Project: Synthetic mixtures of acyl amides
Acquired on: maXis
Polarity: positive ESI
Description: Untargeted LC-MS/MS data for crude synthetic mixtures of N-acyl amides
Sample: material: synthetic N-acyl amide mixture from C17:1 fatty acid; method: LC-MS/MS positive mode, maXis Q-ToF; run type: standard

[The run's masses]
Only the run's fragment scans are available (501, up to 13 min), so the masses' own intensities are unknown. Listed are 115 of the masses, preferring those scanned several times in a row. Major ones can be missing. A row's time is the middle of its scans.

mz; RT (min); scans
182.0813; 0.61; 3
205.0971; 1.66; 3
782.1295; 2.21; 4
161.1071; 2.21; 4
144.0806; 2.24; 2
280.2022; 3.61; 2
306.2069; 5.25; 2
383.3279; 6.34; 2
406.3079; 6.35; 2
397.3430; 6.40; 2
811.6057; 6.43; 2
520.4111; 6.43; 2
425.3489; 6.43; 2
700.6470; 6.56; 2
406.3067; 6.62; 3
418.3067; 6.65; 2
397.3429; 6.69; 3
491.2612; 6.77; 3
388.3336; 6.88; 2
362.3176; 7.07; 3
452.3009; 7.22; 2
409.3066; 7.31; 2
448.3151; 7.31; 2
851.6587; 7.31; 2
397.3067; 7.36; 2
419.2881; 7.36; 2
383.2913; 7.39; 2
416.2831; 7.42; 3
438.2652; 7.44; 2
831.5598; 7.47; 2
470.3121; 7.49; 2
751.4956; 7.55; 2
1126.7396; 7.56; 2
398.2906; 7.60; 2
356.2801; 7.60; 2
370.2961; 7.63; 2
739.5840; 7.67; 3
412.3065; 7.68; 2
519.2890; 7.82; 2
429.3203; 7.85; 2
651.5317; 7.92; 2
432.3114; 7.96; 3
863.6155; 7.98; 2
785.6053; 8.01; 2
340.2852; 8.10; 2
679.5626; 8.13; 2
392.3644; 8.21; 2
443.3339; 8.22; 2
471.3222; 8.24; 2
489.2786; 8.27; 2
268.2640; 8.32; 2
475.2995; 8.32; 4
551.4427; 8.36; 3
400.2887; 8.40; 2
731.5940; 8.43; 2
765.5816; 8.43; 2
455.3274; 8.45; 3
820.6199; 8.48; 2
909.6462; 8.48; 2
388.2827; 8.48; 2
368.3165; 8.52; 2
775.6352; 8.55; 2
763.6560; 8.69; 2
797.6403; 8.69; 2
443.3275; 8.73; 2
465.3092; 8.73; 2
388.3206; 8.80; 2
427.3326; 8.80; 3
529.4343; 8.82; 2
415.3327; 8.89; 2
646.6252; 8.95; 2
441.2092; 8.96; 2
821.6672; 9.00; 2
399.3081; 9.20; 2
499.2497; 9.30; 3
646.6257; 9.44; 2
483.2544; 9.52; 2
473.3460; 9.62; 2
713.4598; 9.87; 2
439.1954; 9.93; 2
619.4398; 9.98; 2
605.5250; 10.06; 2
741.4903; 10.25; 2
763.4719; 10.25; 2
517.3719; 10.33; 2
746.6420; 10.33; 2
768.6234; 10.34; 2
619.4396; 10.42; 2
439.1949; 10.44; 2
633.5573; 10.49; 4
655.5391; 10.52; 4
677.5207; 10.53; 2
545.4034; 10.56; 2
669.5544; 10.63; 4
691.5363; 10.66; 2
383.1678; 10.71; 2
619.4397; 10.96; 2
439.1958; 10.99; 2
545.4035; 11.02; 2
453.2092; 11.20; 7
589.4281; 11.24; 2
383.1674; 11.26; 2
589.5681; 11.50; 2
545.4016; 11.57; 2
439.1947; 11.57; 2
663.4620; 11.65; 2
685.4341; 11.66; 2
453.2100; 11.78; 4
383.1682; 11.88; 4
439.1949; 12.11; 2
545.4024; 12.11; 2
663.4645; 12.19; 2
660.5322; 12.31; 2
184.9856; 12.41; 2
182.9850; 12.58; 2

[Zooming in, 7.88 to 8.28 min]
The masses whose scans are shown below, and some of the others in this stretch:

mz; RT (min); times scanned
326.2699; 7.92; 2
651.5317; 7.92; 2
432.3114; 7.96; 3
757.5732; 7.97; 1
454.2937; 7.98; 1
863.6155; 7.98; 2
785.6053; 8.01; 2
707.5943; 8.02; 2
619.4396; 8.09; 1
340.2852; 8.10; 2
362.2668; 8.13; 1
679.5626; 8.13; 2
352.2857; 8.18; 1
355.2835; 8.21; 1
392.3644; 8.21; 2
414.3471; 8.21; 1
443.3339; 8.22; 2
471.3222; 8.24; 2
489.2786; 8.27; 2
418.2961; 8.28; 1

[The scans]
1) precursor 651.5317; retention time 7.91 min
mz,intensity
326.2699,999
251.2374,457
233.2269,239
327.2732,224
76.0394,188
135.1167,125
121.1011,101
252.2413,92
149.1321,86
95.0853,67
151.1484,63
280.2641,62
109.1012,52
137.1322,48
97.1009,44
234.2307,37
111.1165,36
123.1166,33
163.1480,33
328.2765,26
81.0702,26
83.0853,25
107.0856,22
Peaks explained: 326.2699 C19H36NO3+, 251.2374 C17H31O+, 233.2269 C17H29+. The ion is C38H71N2O6+. (p = 0.99) Likely class: Carboxylic acids and derivatives.

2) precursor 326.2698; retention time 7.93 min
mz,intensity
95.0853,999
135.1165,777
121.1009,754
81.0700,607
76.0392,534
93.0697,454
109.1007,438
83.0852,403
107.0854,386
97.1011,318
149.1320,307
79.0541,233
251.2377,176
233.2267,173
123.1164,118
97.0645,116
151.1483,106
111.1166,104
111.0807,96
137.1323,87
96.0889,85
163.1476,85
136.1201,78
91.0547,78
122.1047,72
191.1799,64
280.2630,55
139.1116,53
Fragments: 135.1165 C10H15+, 95.0853 C7H11+. The ion is C19H36NO3+. May be an in-source fragment. (p = 1.00)

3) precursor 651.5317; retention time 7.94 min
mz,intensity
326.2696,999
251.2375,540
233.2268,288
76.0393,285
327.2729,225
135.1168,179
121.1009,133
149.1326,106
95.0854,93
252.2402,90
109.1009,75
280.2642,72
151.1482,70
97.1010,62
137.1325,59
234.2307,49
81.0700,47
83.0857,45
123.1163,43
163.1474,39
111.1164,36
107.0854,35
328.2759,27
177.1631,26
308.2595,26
Fragment formulas: 326.2696 C19H36NO3+, 251.2375 C17H31O+, 233.2268 C17H29+, 135.1168 C10H15+, 121.1009 C9H13+, 76.0393 C2H6NO2+. The ion is C38H71N2O6+. (p = 0.99) Likely class: Carboxylic acids and derivatives.

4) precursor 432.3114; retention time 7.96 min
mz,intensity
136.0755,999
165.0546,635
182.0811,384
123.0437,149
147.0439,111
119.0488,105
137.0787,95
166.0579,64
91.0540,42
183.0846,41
Assigned product ions: 165.0546 C9H9O3+, 136.0755 C8H10NO+. The ion is C26H42NO4+. (p = 1.00) Likely class: Carboxylic acids and derivatives.

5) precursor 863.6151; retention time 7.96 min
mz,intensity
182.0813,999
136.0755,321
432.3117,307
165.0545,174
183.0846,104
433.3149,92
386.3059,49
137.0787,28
Tentatively the lipid FA 17:1 amide of tyrosine (C26H41NO4, [2M+H]+). Another ion of the same compound would help confirm this. (p = 0.55)

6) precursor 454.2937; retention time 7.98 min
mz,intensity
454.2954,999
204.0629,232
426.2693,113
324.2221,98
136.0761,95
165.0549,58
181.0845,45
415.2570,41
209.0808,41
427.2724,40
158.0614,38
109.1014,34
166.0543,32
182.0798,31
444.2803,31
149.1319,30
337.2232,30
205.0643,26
Low-mass fragments fit 149.1319 C11H17+, 136.0761 C8H10NO+, 109.1014 C8H13+. Formula: undetermined. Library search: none.

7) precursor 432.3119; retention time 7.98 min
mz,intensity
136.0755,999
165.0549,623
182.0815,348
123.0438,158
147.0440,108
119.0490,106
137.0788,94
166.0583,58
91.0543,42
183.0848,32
Elutes with scan 5, and the two masses fit one molecule, C26H41NO4, as [2M+H]+ there and [M+H]+ here. That would make the ion C26H42NO4+.

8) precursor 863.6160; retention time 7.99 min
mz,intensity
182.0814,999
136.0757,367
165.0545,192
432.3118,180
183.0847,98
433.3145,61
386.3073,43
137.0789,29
Tentatively the lipid FA 17:1 amide of tyrosine (C26H41NO4, [2M+H]+). Another ion of the same compound would help confirm this. (p = 0.61)

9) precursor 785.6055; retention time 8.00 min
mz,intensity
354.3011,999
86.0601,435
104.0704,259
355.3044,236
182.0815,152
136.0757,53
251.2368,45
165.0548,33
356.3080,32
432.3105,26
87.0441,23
Low-mass fragments fit 136.0757 C8H10NO+, 104.0704 C4H10NO2+, 86.0601 C4H8NO+. Formula: undetermined. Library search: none.

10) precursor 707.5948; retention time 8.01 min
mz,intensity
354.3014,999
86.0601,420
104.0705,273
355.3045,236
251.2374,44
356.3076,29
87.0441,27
Assigned product ions: 354.3014 C21H40NO3+, 251.2374 C17H31O+, 104.0705 C4H10NO2+, 86.0601 C4H8NO+. The ion is C42H79N2O6+. (p = 0.99)

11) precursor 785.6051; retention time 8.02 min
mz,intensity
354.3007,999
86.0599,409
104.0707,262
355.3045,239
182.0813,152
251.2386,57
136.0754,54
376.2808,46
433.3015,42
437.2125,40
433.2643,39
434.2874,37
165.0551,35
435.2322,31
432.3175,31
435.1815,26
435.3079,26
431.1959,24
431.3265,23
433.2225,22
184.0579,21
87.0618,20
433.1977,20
Low-mass fragments fit 104.0707 C4H10NO2+, 86.0599 C4H8NO+. Formula: undetermined. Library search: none.

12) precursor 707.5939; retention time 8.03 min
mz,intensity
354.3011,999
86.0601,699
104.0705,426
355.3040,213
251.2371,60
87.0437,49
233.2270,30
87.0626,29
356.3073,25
Fragment formulas: 354.3011 C21H40NO3+, 251.2371 C17H31O+, 104.0705 C4H10NO2+, 86.0601 C4H8NO+. The ion is C42H79N2O6+. (p = 0.99)

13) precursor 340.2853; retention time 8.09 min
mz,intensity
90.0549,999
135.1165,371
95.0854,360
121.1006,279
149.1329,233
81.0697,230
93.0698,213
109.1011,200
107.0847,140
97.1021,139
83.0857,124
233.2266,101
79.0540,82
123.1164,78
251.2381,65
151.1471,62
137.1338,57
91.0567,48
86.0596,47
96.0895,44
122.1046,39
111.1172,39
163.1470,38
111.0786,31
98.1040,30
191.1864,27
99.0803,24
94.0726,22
Fragments: 135.1165 C10H15+, 90.0549 C3H8NO2+. The ion is C20H38NO3+. May be an in-source fragment. (p = 1.00)

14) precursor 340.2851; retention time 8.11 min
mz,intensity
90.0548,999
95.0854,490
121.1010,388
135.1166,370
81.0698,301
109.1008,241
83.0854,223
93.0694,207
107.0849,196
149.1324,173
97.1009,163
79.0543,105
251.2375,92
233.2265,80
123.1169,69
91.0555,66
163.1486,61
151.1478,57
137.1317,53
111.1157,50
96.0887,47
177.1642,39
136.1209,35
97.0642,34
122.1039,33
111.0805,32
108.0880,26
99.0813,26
Fragments: 121.1010 C9H13+, 95.0854 C7H11+, 90.0548 C3H8NO2+. The ion is C20H38NO3+. (p = 1.00) Likely class: Carboxylic acids and derivatives. May be an in-source fragment.

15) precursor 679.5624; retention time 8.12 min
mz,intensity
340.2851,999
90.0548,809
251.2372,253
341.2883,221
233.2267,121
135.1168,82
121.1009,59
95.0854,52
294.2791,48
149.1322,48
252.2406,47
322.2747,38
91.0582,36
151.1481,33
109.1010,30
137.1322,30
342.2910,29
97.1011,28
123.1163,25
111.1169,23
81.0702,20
Fragment formulas: 340.2851 C20H38NO3+, 251.2372 C17H31O+, 233.2267 C17H29+, 135.1168 C10H15+, 121.1009 C9H13+, 90.0548 C3H8NO2+. The ion is C40H75N2O6+. (p = 0.97) Likely class: Carboxylic acids and derivatives.

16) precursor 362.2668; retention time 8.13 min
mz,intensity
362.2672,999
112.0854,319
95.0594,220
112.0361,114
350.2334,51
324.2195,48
The ion is C20H37NNaO3+. Another ion of the same compound would help confirm this.

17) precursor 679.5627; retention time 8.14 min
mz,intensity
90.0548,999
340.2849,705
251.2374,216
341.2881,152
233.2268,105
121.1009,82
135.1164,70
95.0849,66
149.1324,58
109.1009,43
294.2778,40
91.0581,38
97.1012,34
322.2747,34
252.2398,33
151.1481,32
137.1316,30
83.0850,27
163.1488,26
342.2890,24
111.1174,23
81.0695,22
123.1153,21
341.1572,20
Peaks explained: 340.2849 C20H38NO3+, 90.0548 C3H8NO2+. The ion is C40H75N2O6+. (p = 0.97) Likely class: Carboxylic acids and derivatives.

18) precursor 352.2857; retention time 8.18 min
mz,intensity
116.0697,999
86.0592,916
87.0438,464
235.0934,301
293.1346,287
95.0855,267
Fragment formulas: 116.0697 C5H10NO2+, 86.0592 C4H8NO+. The ion is C21H38NO3+. (p = 0.96)

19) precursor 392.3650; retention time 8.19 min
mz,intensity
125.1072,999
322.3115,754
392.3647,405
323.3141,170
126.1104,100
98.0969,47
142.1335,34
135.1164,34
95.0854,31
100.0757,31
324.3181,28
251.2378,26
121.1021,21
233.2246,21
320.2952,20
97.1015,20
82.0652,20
Low-mass fragments fit 125.1072 C7H13N2+. Tentative formulas, best first: C24H46N3O+ 0.20. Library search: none.

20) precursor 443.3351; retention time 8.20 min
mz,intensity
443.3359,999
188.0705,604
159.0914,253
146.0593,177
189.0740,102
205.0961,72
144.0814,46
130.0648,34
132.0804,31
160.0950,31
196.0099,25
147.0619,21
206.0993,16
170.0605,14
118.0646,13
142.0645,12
Low-mass fragments fit 159.0914 C10H11N2+, 144.0814 C10H10N+, 132.0804 C9H10N+, 130.0648 C9H8N+. Formula: undetermined. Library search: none.

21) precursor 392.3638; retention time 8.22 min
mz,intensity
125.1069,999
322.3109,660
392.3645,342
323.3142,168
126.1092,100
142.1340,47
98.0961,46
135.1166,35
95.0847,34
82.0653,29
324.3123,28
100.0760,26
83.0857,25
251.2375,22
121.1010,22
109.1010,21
Low-mass fragments fit 125.1069 C7H13N2+. Tentative formulas, best first: C24H46N3O+ 0.28. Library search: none.

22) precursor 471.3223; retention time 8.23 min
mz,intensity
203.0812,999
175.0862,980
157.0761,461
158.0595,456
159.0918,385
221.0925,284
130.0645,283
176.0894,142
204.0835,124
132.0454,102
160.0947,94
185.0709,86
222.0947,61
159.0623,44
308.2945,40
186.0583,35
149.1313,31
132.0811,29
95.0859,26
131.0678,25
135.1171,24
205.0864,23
Low-mass fragments fit 159.0918 C10H11N2+, 157.0761 C10H9N2+, 130.0645 C9H8N+. Formula: undetermined. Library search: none.

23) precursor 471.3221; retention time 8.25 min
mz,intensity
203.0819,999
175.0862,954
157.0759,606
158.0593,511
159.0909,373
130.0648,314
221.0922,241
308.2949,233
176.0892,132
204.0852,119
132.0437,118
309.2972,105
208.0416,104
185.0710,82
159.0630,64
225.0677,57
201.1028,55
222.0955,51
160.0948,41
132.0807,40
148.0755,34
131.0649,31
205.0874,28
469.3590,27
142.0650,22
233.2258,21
Low-mass fragments fit 159.0909 C10H11N2+, 157.0759 C10H9N2+, 130.0648 C9H8N+. Formula: undetermined. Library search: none.

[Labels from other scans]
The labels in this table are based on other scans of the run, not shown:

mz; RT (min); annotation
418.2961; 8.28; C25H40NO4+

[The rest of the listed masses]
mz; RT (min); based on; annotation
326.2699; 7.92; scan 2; C19H36NO3+
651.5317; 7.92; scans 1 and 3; C38H71N2O6+
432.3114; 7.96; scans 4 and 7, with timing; probably [M+H]+ of the molecule that gives 863.6155 (tentatively FA 17:1 amide of tyrosine)
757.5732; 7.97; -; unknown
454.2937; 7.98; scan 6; unknown
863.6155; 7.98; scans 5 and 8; tentatively FA 17:1 amide of tyrosine, C26H41NO4 [2M+H]+
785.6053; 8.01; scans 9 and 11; unknown
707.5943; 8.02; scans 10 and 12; C42H79N2O6+
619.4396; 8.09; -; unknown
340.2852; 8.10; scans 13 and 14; C20H38NO3+
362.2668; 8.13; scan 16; probably C20H37NNaO3+
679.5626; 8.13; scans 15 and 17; C40H75N2O6+
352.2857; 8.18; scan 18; C21H38NO3+
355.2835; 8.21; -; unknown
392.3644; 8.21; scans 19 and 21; unknown
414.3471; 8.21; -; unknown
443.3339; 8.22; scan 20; unknown
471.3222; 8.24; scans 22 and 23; unknown
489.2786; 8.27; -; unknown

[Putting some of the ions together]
- At 7.98 min, 2 masses probably come from one molecule, tentatively FA 17:1 amide of tyrosine (C26H41NO4): 863.6155 [2M+H]+ and 432.3114 [M+H]+.